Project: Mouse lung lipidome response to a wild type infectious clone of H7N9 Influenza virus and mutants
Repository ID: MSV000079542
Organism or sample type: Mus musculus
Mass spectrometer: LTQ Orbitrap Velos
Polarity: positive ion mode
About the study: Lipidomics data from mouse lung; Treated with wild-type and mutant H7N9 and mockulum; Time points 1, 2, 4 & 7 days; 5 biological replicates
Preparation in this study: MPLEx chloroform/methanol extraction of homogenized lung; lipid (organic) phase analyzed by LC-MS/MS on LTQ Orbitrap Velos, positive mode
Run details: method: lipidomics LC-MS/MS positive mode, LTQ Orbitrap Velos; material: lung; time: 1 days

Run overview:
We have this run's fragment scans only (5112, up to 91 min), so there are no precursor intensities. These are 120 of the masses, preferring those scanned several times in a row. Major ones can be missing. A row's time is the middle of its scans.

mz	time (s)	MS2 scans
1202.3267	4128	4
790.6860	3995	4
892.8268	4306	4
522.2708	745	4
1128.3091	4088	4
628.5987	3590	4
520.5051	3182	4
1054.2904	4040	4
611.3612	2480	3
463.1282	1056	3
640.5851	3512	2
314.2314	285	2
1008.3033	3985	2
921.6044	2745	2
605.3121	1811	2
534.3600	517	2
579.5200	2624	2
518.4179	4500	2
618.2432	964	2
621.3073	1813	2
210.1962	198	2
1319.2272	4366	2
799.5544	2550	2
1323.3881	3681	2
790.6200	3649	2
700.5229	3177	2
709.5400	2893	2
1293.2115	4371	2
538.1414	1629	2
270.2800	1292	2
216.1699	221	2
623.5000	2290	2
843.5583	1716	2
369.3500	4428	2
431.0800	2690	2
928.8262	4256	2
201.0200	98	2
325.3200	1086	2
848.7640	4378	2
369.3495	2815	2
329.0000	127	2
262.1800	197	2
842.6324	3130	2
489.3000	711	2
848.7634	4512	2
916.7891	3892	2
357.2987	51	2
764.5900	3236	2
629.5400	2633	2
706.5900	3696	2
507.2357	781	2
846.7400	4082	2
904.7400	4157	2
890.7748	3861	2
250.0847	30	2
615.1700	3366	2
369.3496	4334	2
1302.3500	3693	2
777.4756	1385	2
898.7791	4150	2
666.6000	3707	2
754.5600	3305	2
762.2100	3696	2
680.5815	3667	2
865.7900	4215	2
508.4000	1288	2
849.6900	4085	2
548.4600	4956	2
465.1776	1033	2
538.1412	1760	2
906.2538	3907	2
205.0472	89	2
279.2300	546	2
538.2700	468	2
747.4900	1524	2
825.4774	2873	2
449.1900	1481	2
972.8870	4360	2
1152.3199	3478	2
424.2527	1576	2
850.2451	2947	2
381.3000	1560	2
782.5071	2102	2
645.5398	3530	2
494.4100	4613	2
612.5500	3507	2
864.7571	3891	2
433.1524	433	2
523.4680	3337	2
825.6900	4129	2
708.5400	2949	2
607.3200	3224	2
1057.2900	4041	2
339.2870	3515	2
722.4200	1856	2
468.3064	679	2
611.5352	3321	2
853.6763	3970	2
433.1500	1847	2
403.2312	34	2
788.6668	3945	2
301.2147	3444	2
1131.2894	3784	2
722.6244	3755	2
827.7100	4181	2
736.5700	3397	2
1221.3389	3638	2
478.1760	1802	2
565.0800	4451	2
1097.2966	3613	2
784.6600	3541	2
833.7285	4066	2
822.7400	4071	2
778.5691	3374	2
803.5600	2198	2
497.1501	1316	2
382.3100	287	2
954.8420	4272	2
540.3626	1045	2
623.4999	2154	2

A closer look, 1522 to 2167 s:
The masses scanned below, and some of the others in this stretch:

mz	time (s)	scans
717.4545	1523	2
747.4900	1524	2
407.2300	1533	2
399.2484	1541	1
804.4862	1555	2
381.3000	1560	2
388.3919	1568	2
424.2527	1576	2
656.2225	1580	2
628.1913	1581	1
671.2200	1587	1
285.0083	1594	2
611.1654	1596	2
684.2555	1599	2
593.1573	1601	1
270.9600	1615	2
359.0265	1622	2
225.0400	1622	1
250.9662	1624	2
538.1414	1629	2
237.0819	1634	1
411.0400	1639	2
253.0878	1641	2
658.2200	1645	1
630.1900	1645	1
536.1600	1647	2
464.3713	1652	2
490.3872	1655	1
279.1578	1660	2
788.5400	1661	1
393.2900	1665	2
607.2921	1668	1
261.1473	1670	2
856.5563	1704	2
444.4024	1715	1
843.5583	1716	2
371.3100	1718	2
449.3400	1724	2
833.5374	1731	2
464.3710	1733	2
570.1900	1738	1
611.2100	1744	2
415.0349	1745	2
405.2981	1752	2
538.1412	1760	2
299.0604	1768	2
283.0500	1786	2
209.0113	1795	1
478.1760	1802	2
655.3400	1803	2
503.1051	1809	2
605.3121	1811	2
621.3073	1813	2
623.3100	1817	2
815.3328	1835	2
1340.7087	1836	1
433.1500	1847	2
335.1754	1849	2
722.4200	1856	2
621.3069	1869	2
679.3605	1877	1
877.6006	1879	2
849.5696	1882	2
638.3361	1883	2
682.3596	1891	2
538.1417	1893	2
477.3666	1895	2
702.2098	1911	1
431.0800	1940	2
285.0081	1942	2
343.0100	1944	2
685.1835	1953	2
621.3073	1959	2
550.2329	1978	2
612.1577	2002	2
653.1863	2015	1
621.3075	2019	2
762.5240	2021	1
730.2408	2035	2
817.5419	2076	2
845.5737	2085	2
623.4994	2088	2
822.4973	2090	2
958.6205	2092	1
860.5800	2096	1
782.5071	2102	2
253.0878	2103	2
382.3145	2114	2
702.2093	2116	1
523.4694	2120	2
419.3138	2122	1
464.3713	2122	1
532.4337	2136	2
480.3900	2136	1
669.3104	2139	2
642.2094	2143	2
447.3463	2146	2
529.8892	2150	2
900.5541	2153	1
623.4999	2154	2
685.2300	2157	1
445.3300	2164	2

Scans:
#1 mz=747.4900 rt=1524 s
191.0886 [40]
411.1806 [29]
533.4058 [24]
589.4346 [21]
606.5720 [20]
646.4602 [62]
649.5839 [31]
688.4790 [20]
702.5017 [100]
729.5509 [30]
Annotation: Best ion formula, uncertain: C41H73NaO8P+. This scan alone may not settle the call.

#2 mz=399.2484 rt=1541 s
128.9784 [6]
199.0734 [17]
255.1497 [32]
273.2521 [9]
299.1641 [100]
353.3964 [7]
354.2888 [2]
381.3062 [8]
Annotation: Ion formula C18H40O7P+; adduct and structure open. This scan alone may not settle the call.

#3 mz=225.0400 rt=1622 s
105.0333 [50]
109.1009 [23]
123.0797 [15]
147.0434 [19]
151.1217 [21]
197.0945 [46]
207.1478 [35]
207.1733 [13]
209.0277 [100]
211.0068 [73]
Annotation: No confident match or formula.

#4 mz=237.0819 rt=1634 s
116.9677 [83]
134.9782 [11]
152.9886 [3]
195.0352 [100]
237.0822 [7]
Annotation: Likely inorganic or metal-containing ion.

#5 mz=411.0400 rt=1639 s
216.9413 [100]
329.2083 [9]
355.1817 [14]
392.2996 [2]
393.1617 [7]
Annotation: Likely inorganic or metal-containing ion. This scan alone may not settle the call.

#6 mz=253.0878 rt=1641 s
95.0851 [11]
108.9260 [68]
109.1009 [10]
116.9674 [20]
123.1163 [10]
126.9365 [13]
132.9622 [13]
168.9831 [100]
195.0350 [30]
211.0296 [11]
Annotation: By mass alone: 123.1163 C9H15+, 109.1009 C8H13+, 95.0851 C7H11+.

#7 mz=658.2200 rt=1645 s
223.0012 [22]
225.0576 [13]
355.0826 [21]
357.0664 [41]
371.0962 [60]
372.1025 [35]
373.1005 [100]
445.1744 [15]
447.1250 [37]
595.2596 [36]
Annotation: Ranked ion formulas (unconfirmed): C31H36N3O13+, score 0.13.

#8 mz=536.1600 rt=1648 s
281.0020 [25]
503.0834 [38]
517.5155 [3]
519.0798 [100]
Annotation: Likely siloxane background ion. This scan alone may not settle the call.

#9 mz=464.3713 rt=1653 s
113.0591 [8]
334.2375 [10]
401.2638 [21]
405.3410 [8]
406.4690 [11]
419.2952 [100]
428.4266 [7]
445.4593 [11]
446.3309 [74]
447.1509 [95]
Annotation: Best ion formula, uncertain: C28H50NO4+. Much of the strong signal is not assigned to this ion.

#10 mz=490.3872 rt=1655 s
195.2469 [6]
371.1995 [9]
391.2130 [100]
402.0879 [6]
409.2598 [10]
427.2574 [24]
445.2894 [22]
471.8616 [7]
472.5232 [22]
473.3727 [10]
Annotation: Best ion formula, uncertain: C30H52NO4+. Much of the strong signal is not assigned to this ion.

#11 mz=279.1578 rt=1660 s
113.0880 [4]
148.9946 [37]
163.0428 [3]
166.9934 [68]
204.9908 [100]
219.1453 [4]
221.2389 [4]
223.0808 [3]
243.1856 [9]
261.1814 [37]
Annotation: Ion formula C16H23O4+; adduct and structure open. This scan alone may not settle the call. Much of the strong signal is not assigned to this ion.

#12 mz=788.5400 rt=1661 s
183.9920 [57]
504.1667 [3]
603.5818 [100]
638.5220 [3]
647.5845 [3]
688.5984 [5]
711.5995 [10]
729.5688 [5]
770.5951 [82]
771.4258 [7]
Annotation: C42H79NO10P+; most likely C42H78NO10P as [M+H]+. No structure assigned. This scan alone may not settle the call.
Peaks:
  183.9920 = C7H5O4P+•

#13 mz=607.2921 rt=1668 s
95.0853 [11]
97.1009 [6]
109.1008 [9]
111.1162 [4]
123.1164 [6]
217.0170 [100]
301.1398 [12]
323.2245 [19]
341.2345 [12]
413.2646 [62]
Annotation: By mass alone: 123.1164 C9H15+, 109.1008 C8H13+, 97.1009 C7H13+, 95.0853 C7H11+. Ranked ion formulas (unconfirmed): C32H49O7P2+, score 0.09.

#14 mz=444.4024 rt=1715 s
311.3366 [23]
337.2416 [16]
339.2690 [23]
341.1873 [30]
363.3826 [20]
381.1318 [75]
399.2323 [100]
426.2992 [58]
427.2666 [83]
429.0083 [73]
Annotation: Best ion formula, uncertain: C26H54NO4+. Much of the strong signal is not assigned to this ion.

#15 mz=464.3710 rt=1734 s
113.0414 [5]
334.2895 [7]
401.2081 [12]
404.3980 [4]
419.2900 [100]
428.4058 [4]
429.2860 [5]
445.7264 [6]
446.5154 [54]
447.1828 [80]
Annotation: Best ion formula, uncertain: C28H50NO4+. Much of the strong signal is not assigned to this ion.

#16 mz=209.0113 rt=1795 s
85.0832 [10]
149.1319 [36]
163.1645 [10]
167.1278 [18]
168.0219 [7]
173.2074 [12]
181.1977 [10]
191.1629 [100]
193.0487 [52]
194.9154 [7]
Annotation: No annotation.

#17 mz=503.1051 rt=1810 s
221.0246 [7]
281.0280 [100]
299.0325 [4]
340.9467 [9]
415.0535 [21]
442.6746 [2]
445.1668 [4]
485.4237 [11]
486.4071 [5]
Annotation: Likely siloxane background ion. This scan alone may not settle the call.

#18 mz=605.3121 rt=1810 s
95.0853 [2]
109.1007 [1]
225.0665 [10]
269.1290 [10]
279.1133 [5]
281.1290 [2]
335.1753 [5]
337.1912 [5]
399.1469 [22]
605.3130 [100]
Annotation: C33H51O6P2+; most likely C33H50O6P2 as [M+H]+. No structure assigned. Likely class: Benzene and substituted derivatives.
Peaks:
  605.3130 = precursor
  399.1469 = C19H29O5P2+
  337.1912 = C19H30O3P+
  335.1753 = C19H28O3P+
  281.1290 = C15H22O3P+
  279.1133 = C15H20O3P+
  269.1290 = C14H22O3P+
  225.0665 = C11H14O3P+
  109.1007 = C8H13+
  95.0853 = C7H11+

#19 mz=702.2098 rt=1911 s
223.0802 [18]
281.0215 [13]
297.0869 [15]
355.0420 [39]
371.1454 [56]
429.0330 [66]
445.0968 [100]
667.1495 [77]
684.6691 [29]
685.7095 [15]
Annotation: Ranked ion formulas (unconfirmed): C32H36N3O15+, score 0.12.

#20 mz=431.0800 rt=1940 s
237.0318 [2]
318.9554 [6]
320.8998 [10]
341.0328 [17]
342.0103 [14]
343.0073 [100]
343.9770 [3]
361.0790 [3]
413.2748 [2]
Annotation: Ranked ion formulas (unconfirmed): C14H21N2NaO10P+, score 0.16.

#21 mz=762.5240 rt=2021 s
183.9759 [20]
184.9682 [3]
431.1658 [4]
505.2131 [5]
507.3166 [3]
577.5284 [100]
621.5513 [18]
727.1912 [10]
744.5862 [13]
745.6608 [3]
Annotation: Best ion formula, uncertain: C40H77NO10P+.
Peaks:
  577.5284 = C34H74O4P+

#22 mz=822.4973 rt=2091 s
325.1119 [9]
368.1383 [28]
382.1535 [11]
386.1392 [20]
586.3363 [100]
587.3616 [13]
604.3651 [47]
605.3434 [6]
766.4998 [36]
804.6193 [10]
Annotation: C48H69N3NaO7+; most likely C48H69N3O7 as [M+Na]+. No structure assigned. This scan alone may not settle the call.
Possible structures for C48H69N3O7 [M+Na]+ (probability):
  CC(C)(C)c1cc(Cn2c(=O)n(Cc3cc(C(C)(C)C)c(O)c(C(C)(C)C)c3)c(=O)n(Cc3cc(C(C)(C)C)c(O)c(C(C)(C)CO)c3)c2=O)cc(C(C)(C)C)c1O (in silico), p=0.05
  CC(C)(C)c1cc(Cn2c(=O)n(Cc3cc(C(C)(C)C)c(O)c(C(C)(C)C)c3)c(=O)n(C(O)c3cc(C(C)(C)C)c(O)c(C(C)(C)C)c3)c2=O)cc(C(C)(C)C)c1O (in silico), p=0.03
  CC(C)(C)c1cc(Cn2c(=O)n(Cc3cc(C(C)(C)C)c(O)c(C(C)(C)C)c3)c(=O)n(Cc3cc(C(C)(C)C)c(O)c(C(C)(C)C)c3O)c2=O)cc(C(C)(C)C)c1O (in silico), p=0.03
  none of these, p=0.89
Peaks:
  766.4998 = C47H69NNaO6+ (loss of CN2O)
  587.3616 = C31H52N2NaO7+
  586.3363 = C37H45N3NaO2+

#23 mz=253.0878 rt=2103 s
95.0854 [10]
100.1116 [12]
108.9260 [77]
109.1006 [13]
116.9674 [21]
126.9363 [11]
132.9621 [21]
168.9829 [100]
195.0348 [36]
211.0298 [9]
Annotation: By mass alone: 109.1006 C8H13+, 95.0854 C7H11+.

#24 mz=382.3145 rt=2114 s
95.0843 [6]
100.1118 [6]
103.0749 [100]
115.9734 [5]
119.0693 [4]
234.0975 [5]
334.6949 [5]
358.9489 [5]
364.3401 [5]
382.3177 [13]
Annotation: By mass alone: 103.0749 C5H11O2+, 100.1118 C6H14N+, 95.0843 C7H11+.

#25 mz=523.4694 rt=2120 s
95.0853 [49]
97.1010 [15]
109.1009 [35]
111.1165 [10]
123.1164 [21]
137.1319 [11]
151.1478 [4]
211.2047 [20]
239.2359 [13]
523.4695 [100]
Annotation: Best ion formula, uncertain: C33H63O4+.
Peaks:
  523.4695 = precursor
  239.2359 = C16H31O+
  211.2047 = C14H27O+
  151.1478 = C11H19+
  137.1319 = C10H17+
  123.1164 = C9H15+
  111.1165 = C8H15+
  109.1009 = C8H13+
  97.1010 = C7H13+
  95.0853 = C7H11+

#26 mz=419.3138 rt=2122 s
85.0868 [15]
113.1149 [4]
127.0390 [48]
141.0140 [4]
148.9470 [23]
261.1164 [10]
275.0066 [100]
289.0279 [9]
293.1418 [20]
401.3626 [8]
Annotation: Ion formula C26H43O4+; adduct and structure open. This scan alone may not settle the call. Much of the strong signal is not assigned to this ion.

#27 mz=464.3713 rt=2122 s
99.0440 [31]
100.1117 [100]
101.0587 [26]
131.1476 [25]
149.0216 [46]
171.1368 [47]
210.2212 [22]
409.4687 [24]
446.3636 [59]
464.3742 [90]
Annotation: Best ion formula, uncertain: C28H50NO4+. This scan alone may not settle the call.
Peaks:
  464.3742 = precursor
  210.2212 = C14H28N+
  171.1368 = C10H19O2+
  101.0587 = C5H9O2+
  99.0440 = C5H7O2+

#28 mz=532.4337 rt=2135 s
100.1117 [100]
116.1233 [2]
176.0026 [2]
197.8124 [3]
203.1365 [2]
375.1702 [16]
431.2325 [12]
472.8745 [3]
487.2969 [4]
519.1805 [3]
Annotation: Best ion formula, uncertain: C33H58NO4+. This scan alone may not settle the call.
Peaks:
  100.1117 = C6H14N+

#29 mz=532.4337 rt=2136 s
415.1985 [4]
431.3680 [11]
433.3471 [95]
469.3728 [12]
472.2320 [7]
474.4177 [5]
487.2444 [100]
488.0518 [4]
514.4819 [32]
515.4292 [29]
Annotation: Best ion formula, uncertain: C33H58NO4+.

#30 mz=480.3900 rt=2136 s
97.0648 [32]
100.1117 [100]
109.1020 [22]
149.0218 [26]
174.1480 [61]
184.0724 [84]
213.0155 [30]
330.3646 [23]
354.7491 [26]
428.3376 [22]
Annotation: By mass alone: 100.1117 C6H14N+, 97.0648 C6H9O+.

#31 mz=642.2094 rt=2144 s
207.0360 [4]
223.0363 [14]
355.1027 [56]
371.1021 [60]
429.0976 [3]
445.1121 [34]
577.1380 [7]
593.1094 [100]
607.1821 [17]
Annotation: Likely siloxane background ion. This scan alone may not settle the call.

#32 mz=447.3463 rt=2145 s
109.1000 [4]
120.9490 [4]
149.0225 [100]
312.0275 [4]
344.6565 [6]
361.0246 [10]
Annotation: Best ion formula, uncertain: C28H47O4+. Another ion of the same compound would help confirm this.
Peaks:
  149.0225 = C8H5O3+
  109.1000 = C8H13+

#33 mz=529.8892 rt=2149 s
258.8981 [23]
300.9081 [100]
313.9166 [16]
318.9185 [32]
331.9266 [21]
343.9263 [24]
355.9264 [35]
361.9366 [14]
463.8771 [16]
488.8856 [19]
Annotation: Likely inorganic or metal-containing ion.

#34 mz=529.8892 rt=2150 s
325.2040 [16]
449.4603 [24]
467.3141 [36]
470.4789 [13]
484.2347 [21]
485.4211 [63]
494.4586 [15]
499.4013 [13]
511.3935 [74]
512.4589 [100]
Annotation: Likely inorganic or metal-containing ion. This scan alone may not settle the call.

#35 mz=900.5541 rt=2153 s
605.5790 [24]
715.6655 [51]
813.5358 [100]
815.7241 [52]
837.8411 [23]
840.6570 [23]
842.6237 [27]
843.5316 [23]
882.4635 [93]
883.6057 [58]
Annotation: Best ion formula, uncertain: C47H83NO13P+. Another ion of the same compound would help confirm this. Much of the strong signal is not assigned to this ion.

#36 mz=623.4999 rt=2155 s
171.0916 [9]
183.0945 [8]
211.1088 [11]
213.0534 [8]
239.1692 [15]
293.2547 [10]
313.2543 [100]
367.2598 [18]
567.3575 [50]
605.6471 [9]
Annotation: Ion formula C41H67O4+; adduct and structure open. This scan alone may not settle the call.

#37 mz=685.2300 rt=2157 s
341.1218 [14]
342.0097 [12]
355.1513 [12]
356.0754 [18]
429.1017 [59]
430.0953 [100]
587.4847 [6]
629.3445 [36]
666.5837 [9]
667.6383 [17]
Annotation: Likely siloxane background ion. This scan alone may not settle the call.

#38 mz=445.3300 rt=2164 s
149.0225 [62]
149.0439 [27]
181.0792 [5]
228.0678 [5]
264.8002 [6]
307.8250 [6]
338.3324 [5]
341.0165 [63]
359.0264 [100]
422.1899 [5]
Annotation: Likely siloxane background ion.

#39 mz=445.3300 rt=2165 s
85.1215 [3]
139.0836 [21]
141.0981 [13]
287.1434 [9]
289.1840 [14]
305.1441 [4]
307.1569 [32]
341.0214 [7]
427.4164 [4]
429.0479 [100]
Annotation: Likely siloxane background ion. This scan alone may not settle the call.

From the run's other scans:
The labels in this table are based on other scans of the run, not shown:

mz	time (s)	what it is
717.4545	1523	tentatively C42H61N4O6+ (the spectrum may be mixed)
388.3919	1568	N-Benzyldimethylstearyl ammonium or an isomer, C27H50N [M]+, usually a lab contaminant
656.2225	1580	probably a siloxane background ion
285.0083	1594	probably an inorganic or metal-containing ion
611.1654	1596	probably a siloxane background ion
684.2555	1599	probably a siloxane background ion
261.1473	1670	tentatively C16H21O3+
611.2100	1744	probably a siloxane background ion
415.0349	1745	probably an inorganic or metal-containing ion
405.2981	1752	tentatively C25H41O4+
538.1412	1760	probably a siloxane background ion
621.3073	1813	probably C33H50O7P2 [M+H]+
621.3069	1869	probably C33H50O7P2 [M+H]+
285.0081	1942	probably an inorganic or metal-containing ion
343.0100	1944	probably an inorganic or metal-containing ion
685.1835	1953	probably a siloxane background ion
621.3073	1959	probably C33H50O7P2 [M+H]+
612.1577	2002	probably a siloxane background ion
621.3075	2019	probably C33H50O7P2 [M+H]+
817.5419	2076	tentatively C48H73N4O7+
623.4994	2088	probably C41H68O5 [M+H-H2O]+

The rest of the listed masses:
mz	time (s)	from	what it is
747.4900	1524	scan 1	tentatively C41H73NaO8P+
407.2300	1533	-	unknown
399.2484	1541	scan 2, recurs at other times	probably C18H40O7P+ (perhaps background, or a peak's tail)
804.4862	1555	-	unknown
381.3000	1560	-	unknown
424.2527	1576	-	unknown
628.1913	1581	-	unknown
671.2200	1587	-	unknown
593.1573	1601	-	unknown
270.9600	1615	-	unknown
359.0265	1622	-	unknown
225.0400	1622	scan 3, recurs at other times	unknown (perhaps background, or a peak's tail)
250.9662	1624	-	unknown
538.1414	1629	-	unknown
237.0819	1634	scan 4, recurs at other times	probably an inorganic or metal-containing ion (perhaps background, or a peak's tail)
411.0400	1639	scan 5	probably an inorganic or metal-containing ion
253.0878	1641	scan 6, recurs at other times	unknown (perhaps background, or a peak's tail)
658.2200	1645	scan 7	unknown
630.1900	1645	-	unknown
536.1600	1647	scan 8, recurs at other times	probably a siloxane background ion (perhaps background, or a peak's tail)
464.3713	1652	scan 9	tentatively C28H50NO4+ (the spectrum may be mixed)
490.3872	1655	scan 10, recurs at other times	tentatively C30H52NO4+ (the spectrum may be mixed) (perhaps background, or a peak's tail)
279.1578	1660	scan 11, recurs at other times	probably C16H23O4+ (the spectrum may be mixed) (perhaps background, or a peak's tail)
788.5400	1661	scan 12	probably C42H78NO10P [M+H]+
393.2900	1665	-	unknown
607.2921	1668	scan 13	unknown
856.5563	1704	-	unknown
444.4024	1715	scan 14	tentatively C26H54NO4+ (the spectrum may be mixed)
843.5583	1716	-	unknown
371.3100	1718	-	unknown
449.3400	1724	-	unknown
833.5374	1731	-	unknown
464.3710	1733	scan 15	tentatively C28H50NO4+ (the spectrum may be mixed)
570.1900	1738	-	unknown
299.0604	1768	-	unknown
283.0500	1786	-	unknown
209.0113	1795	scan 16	unknown
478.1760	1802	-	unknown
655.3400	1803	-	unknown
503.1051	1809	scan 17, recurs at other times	probably a siloxane background ion (perhaps background, or a peak's tail)
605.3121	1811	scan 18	probably C33H50O6P2 [M+H]+
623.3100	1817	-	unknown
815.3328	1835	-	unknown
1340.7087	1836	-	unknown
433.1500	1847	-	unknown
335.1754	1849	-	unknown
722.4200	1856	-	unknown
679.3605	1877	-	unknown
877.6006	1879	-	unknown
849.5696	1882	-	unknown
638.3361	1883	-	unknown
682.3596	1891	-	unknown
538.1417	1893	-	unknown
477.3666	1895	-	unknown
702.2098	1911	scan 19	unknown
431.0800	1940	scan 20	unknown
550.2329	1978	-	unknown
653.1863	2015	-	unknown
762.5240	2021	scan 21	tentatively C40H77NO10P+
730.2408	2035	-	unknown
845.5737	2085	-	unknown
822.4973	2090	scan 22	probably C48H69N3O7 [M+Na]+
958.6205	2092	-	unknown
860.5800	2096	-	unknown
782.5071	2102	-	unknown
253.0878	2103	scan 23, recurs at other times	unknown (perhaps background, or a peak's tail)
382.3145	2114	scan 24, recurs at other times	unknown (perhaps background, or a peak's tail)
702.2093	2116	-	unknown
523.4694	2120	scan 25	tentatively C33H63O4+
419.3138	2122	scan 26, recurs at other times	probably C26H43O4+ (the spectrum may be mixed) (perhaps background, or a peak's tail)
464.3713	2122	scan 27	tentatively C28H50NO4+
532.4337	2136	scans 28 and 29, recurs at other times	tentatively C33H58NO4+ (perhaps background, or a peak's tail)
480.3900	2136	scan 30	unknown
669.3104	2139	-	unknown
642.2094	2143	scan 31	probably a siloxane background ion
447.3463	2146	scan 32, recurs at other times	tentatively C28H47O4+ (perhaps background, or a peak's tail)
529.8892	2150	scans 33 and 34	probably an inorganic or metal-containing ion
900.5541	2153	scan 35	tentatively C47H83NO13P+ (the spectrum may be mixed)
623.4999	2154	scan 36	probably C41H67O4+
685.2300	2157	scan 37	probably a siloxane background ion
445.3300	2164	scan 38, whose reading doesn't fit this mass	unknown